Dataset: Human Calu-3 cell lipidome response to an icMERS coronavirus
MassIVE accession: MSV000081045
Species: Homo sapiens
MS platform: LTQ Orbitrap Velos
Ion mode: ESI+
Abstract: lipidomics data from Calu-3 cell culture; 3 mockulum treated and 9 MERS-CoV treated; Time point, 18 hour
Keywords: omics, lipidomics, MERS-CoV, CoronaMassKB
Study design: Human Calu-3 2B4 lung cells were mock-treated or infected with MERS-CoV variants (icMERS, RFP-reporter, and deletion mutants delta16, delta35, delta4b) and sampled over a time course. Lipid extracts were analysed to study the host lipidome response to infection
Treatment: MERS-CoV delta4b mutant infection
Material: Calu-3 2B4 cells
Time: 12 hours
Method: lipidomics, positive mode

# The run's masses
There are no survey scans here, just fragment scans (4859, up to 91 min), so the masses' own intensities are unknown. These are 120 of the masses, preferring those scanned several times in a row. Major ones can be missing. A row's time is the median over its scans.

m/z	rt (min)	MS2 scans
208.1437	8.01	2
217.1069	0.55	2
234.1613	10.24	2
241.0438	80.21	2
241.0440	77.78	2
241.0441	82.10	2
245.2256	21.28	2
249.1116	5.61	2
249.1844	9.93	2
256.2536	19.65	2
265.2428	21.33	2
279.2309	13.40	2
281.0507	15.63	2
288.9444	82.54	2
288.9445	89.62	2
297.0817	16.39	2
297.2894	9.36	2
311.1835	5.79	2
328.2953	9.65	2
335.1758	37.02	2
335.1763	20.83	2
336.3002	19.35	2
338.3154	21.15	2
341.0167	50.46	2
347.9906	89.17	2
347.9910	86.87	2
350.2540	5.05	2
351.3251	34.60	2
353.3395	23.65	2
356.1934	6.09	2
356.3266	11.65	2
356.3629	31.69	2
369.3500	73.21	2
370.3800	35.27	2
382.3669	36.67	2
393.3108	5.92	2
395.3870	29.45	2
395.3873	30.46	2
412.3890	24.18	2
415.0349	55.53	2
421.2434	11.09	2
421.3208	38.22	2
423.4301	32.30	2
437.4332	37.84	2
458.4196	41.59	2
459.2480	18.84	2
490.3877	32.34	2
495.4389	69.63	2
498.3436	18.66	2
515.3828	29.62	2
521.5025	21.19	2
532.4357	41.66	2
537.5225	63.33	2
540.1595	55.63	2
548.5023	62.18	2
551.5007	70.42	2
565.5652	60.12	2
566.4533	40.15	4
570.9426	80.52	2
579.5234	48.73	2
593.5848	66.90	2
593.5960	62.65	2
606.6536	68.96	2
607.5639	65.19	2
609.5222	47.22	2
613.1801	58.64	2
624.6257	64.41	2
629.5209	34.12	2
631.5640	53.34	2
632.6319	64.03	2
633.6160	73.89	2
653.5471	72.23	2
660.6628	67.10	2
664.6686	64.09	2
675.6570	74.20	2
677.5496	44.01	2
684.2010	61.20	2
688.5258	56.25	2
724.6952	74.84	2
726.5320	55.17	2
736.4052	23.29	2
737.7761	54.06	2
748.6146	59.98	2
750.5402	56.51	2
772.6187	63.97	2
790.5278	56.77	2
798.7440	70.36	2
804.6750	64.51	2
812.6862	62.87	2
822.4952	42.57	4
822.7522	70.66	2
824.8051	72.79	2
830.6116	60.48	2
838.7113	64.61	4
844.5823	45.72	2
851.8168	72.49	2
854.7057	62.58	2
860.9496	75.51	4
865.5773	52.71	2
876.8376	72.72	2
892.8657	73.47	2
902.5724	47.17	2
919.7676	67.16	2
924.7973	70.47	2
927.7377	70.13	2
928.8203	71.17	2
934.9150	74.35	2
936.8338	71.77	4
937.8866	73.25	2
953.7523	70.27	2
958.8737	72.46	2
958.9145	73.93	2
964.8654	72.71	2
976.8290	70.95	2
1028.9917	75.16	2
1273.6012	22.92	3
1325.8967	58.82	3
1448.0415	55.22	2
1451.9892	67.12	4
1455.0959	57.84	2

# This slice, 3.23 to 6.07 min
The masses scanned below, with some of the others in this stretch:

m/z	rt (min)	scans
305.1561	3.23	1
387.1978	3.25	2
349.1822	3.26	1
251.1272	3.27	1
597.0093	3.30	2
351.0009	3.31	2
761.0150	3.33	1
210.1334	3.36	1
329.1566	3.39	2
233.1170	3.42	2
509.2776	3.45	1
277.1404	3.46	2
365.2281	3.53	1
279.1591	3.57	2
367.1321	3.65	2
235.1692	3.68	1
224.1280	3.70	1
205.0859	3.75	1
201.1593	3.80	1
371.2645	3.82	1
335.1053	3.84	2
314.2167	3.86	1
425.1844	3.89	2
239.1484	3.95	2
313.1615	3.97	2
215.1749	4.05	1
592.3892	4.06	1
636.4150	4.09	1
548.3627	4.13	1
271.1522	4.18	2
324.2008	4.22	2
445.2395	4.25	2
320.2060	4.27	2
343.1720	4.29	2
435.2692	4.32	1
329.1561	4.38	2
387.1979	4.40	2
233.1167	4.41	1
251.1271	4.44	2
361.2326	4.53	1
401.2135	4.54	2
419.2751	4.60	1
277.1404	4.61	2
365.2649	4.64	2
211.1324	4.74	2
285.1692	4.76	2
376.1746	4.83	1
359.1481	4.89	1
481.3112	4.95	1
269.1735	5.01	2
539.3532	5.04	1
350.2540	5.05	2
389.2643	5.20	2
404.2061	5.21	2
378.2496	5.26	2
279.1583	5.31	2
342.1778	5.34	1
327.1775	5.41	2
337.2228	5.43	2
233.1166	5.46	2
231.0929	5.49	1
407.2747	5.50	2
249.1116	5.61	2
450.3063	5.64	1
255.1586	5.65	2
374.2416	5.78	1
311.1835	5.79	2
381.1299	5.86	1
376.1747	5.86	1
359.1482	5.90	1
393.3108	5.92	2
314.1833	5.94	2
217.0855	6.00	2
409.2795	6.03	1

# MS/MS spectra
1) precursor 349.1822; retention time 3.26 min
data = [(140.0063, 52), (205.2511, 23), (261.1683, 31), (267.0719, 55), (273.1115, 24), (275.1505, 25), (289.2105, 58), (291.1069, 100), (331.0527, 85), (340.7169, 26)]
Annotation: Tentative composition C14H30NaO8+. Another ion of the same compound would help confirm this.

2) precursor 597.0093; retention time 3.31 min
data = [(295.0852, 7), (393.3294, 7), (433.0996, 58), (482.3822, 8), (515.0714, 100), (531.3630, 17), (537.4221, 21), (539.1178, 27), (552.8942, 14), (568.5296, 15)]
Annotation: Likely salt cluster ion: C14H21O14Na8+. This scan alone may not settle the call. Estimated probability 0.92.

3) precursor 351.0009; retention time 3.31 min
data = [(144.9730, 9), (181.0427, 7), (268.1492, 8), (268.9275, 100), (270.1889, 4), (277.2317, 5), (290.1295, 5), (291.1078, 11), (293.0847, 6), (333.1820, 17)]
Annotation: Likely salt cluster ion: C8H12O8Na5+. This scan alone may not settle the call. Estimated probability 0.95.

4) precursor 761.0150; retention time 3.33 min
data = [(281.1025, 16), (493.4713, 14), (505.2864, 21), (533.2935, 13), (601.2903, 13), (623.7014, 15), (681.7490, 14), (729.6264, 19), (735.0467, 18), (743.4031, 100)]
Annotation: Likely salt cluster ion: C18H27O18Na10+. This scan alone may not settle the call. Estimated probability 0.84.

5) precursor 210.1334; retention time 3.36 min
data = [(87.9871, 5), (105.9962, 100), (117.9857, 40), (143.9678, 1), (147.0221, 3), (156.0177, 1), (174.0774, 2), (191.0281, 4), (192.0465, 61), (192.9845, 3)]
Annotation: Tentative composition C8H20NO5+. This scan alone may not settle the call. Much of the strong signal is not assigned to this ion.

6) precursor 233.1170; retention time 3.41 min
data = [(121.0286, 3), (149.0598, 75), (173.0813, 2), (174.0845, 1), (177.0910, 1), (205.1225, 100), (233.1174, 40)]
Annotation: Tentatively 5-(4-ethoxyphenyl)-3-methyl-5-oxopentanoic acid, CCOc1ccc(C(=O)CC(C)CC(=O)O)cc1 or a related isomer (C14H18O4, [M+H-H2O]+). Estimated probability 0.52.
Ranked candidates for C14H18O4 [M+H-H2O]+:
  5-(4-ethoxyphenyl)-3-methyl-5-oxopentanoic acid, CCOc1ccc(C(=O)CC(C)CC(=O)O)cc1 (0.29)
  none of these (0.71)
Assigned peaks:
  m/z 149.0598 C9H9O2+ (loss of C5H8O)
  m/z 205.1225 C13H17O2+ (loss of CO)
  m/z 233.1174 precursor

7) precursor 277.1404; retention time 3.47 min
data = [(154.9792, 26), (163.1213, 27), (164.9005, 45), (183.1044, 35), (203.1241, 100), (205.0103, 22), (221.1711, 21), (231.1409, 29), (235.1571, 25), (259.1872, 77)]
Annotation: Composition C14H22NaO4+; not identified further. Another ion of the same compound would help confirm this. Much of the strong signal is not assigned to this ion.

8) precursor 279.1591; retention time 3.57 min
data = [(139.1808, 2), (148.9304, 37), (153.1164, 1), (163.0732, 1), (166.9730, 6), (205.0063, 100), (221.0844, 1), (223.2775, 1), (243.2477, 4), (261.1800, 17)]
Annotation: Tentative composition C16H23O4+. This scan alone may not settle the call. Much of the strong signal is not assigned to this ion.

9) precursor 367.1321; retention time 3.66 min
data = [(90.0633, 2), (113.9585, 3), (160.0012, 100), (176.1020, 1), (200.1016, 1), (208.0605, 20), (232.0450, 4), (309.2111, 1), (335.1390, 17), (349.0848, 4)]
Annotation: Composition C17H23N2O5S+; not identified further. This scan alone may not settle the call. Much of the strong signal is not assigned to this ion.

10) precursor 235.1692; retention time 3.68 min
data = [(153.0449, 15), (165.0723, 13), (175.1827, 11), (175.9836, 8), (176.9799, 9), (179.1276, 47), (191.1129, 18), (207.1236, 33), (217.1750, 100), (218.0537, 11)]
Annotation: Tentative composition C15H23O2+. This scan alone may not settle the call. Much of the strong signal is not assigned to this ion.

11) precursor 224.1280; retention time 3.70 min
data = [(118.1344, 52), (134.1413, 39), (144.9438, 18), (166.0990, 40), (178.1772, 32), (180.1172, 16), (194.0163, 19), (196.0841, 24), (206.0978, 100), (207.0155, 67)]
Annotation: Tentative composition C12H18NO3+. This scan alone may not settle the call. Much of the strong signal is not assigned to this ion.

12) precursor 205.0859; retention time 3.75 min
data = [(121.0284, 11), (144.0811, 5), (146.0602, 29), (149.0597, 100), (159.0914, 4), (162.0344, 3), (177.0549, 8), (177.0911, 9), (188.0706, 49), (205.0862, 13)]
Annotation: Likely calcium adduct ion: CaC7H16N3Na+. Estimated probability 0.63.

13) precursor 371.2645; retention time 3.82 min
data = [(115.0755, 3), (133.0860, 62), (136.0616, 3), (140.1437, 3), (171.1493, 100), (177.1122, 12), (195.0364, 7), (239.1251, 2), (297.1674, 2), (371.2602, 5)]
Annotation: Low-mass fragments fit 171.1493 C9H19N2O+, 133.0860 C6H13O3+. Candidate ion formulas, none certain: C18H35N4O4+ 0.54. If right, neutral C18H34N4O4, [M+H]+. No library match.

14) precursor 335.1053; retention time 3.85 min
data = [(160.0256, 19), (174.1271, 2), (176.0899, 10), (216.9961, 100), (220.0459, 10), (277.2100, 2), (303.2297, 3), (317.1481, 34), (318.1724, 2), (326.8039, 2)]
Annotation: Likely Penicillin G, CC1(C)SC2C(NC(=O)Cc3ccccc3)C(=O)N2C1C(=O)O or a close isomer (C16H18N2O4S, [M+H]+). This scan alone may not settle the call. Estimated probability 0.83.

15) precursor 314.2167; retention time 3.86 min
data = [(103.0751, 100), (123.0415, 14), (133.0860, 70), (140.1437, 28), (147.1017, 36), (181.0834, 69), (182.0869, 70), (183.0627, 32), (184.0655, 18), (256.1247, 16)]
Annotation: Tentative composition C13H32NO7+.

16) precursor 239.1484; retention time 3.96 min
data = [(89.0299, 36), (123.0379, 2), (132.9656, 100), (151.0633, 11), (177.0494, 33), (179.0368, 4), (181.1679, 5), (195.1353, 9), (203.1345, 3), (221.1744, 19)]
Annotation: Composition C10H23O6+; not identified further. This scan alone may not settle the call. Much of the strong signal is not assigned to this ion.

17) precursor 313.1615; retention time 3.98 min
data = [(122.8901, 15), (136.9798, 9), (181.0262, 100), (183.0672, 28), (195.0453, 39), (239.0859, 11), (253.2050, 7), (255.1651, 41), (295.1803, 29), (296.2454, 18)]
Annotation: Tentative composition C14H26NaO6+. This scan alone may not settle the call. Much of the strong signal is not assigned to this ion.

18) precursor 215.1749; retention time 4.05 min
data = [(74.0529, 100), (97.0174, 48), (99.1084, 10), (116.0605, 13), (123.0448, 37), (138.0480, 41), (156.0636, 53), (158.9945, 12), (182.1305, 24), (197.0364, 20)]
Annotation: Composition C11H23N2O2+; not identified further. This scan alone may not settle the call. Much of the strong signal is not assigned to this ion.

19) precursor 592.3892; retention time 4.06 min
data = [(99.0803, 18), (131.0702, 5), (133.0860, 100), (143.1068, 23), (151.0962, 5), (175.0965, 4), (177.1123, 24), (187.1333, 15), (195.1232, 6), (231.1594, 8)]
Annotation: Tentative composition C26H58NO13+. Estimated probability 0.62.
Ranked candidates for C26H54O13 [M+NH4]+:
  OCCOCCOCCOCCOCCOCCCCOCCOCCOCCOCCOCCOCCO (0.13)
  none of these (0.87)
Assigned peaks:
  m/z 99.0803 C6H11O+
  m/z 131.0702 C6H11O3+
  m/z 133.0860 C6H13O3+
  m/z 143.1068 C8H15O2+
  m/z 151.0962 C6H15O4+
  m/z 177.1123 C8H17O4+
  m/z 187.1333 C10H19O3+
  m/z 195.1232 C8H19O5+
  m/z 231.1594 C12H23O4+

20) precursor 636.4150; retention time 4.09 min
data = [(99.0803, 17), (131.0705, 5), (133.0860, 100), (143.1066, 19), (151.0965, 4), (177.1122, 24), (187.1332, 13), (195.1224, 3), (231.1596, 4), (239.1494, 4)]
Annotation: Tentative composition C28H62NO14+. Estimated probability 0.64.
Ranked candidates for C28H58O14 [M+NH4]+:
  OCCOCCOCCOCCOCCOCCOCCCCOCCOCCOCCOCCOCCOCCO (in silico) (0.08)
  OCCOCCOCCOCCOCCOCCCCOCCOCCOCCOCCOCCOCCOCCO (in silico) (0.03)
  none of these (0.89)
Assigned peaks:
  m/z 99.0803 C6H11O+
  m/z 131.0705 C6H11O3+
  m/z 133.0860 C6H13O3+
  m/z 143.1066 C8H15O2+
  m/z 177.1122 C8H17O4+
  m/z 187.1332 C10H19O3+
  m/z 231.1596 C12H23O4+

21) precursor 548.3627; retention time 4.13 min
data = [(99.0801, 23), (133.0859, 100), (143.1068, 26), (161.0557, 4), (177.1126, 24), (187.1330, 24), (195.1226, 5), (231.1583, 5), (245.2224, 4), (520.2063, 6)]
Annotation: Ion C24H54NO12+, likely [M+NH4]+ of C24H50O12; structure open. Estimated probability 0.80.
Assigned peaks:
  m/z 99.0801 C6H11O+
  m/z 133.0859 C6H13O3+
  m/z 143.1068 C8H15O2+
  m/z 177.1126 C8H17O4+
  m/z 187.1330 C10H19O3+
  m/z 195.1226 C8H19O5+
  m/z 231.1583 C12H23O4+

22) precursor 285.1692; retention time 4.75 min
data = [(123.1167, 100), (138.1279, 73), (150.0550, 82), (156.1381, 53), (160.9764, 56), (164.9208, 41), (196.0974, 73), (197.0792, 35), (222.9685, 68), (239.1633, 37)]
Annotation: Composition C15H25O5+; not identified further. This scan alone may not settle the call.

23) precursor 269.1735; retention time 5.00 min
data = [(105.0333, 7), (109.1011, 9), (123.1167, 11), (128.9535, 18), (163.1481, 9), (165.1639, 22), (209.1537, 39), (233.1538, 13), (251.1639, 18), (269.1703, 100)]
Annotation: Mass differences fit H2O to 251.1639, 2 H2O to 233.1538, C2H4O2 to 209.1537, C6H10O4 to 123.1167. Low-mass fragments fit 165.1639 C12H21+, 163.1481 C12H19+, 123.1167 C9H15+, 109.1011 C8H13+. Formula: undetermined. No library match.

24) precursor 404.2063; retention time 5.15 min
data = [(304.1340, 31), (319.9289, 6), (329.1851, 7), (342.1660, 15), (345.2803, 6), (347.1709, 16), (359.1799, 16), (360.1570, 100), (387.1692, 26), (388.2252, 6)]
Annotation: Composition C22H30NO6+; not identified further. This scan alone may not settle the call. Estimated probability 0.91.
Assigned peaks:
  m/z 304.1340 C20H18NO2+
  m/z 360.1570 C20H24O6+•

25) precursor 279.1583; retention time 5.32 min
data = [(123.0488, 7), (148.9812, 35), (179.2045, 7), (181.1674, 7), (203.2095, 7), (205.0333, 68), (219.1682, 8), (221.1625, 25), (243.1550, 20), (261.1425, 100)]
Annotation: Tentative composition C16H23O4+. Much of the strong signal is not assigned to this ion.

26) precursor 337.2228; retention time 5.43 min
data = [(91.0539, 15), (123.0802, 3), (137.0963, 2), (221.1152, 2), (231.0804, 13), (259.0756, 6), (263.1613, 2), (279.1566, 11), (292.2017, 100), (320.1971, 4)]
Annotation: Mass differences fit CH3NO to 292.2017. Candidate ion formulas, none certain: C17H29N4O3+ 0.95. If right, neutral C17H28N4O3, [M+H]+. If C17H29N4O3+: fragments: 292.2017 C16H26N3O2+, 91.0539 C7H7+. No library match.

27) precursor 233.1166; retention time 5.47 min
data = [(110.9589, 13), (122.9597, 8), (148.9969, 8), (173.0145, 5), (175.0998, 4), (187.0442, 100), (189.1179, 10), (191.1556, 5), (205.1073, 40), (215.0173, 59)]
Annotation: Composition C14H17O3+; not identified further. This scan alone may not settle the call. Much of the strong signal is not assigned to this ion.

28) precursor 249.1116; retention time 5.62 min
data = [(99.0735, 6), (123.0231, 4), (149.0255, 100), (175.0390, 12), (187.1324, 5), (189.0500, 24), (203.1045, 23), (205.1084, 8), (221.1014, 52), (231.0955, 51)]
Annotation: Composition C14H17O4+; not identified further. This scan alone may not settle the call. Much of the strong signal is not assigned to this ion.

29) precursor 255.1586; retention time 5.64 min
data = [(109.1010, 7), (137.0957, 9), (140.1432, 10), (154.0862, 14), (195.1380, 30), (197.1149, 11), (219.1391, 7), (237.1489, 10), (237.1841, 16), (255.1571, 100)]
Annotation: Mass differences fit H2O to 237.1489, 2 H2O to 219.1391, C2H4O2 to 195.1380, C6H10O4 to 109.1010. Low-mass fragments fit 109.1010 C8H13+. Formula: undetermined. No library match.

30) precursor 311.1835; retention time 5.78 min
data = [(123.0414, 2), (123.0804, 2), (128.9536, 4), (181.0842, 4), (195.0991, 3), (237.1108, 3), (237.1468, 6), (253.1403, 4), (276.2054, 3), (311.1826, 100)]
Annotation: Low-mass fragments fit 123.0804 C8H11O+. Formula: undetermined. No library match.

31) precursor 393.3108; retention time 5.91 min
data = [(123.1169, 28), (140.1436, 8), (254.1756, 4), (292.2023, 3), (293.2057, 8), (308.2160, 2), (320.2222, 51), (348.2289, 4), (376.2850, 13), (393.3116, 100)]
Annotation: Tentative composition C23H41N2O3+. This scan alone may not settle the call. Estimated probability 0.68.
Assigned peaks:
  m/z 123.1169 C9H15+
  m/z 140.1436 C9H18N+
  m/z 254.1756 C14H24NO3+
  m/z 320.2222 C19H30NO3+ (loss of C4H11N)
  m/z 376.2850 C23H38NO3+ (loss of NH3)
  m/z 393.3116 precursor

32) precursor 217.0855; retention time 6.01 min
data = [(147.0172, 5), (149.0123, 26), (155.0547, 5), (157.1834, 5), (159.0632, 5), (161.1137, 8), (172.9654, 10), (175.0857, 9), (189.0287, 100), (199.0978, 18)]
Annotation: Composition C13H13O3+; not identified further. This scan alone may not settle the call. Much of the strong signal is not assigned to this ion.

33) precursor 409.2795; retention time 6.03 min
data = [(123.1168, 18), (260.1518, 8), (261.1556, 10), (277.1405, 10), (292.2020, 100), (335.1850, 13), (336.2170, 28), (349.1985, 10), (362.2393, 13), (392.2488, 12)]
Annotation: Low-mass fragments fit 123.1168 C9H15+. Candidate ion formulas, none certain: C21H37N4O4+ 0.13. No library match.

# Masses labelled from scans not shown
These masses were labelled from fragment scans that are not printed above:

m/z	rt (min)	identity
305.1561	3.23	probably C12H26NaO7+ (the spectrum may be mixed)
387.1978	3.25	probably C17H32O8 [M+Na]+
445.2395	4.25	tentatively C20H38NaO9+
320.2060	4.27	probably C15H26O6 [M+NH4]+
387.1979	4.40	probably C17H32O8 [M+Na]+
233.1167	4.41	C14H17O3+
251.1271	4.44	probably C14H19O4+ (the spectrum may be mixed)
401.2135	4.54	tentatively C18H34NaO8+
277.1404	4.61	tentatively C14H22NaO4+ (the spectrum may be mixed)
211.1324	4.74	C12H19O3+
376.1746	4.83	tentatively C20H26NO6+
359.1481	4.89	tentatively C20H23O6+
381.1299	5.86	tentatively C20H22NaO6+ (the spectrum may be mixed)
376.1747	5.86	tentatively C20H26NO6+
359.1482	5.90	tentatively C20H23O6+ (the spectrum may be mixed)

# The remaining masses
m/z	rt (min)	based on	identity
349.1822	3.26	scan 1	tentatively C14H30NaO8+
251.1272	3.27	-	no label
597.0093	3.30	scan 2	probably a salt cluster ion
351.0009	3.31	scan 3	probably a salt cluster ion
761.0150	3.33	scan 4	probably a salt cluster ion
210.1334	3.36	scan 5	tentatively C8H20NO5+ (the spectrum may be mixed)
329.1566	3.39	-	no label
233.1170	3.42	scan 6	tentatively 5-(4-ethoxyphenyl)-3-methyl-5-oxopentanoic acid or an isomer, C14H18O4 [M+H-H2O]+
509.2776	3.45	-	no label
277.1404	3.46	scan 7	probably C14H22NaO4+ (the spectrum may be mixed)
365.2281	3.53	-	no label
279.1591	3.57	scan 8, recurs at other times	tentatively C16H23O4+ (the spectrum may be mixed) (perhaps background, or a peak's tail)
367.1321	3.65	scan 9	probably C17H23N2O5S+ (the spectrum may be mixed)
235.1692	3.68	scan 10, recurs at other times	tentatively C15H23O2+ (the spectrum may be mixed) (perhaps background, or a peak's tail)
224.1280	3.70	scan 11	tentatively C12H18NO3+ (the spectrum may be mixed)
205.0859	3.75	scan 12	probably a calcium adduct ion
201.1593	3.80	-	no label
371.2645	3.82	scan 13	no label
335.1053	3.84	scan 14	likely Penicillin G or an isomer, C16H18N2O4S [M+H]+
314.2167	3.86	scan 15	tentatively C13H32NO7+
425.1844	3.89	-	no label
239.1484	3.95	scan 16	probably C10H23O6+ (the spectrum may be mixed)
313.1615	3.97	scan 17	tentatively C14H26NaO6+ (the spectrum may be mixed)
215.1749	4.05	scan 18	probably C11H23N2O2+ (the spectrum may be mixed)
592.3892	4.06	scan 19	tentatively C26H58NO13+
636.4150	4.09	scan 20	tentatively C28H62NO14+
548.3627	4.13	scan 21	probably C24H50O12 [M+NH4]+
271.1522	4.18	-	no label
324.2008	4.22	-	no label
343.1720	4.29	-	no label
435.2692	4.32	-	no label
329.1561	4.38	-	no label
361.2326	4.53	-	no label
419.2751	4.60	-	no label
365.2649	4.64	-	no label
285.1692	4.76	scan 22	probably C15H25O5+
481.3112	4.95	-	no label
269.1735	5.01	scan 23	no label
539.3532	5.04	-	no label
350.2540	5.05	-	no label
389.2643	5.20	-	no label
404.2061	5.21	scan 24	probably C22H30NO6+
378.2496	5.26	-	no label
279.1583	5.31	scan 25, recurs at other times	tentatively C16H23O4+ (the spectrum may be mixed) (perhaps background, or a peak's tail)
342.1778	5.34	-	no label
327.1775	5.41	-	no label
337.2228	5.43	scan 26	no label
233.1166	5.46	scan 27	probably C14H17O3+ (the spectrum may be mixed)
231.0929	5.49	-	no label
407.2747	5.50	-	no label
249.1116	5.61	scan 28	probably C14H17O4+ (the spectrum may be mixed)
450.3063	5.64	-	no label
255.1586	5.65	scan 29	no label
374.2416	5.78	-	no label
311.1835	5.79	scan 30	no label
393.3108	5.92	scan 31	tentatively C23H41N2O3+
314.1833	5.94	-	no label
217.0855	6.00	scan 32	probably C13H13O3+ (the spectrum may be mixed)
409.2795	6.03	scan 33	no label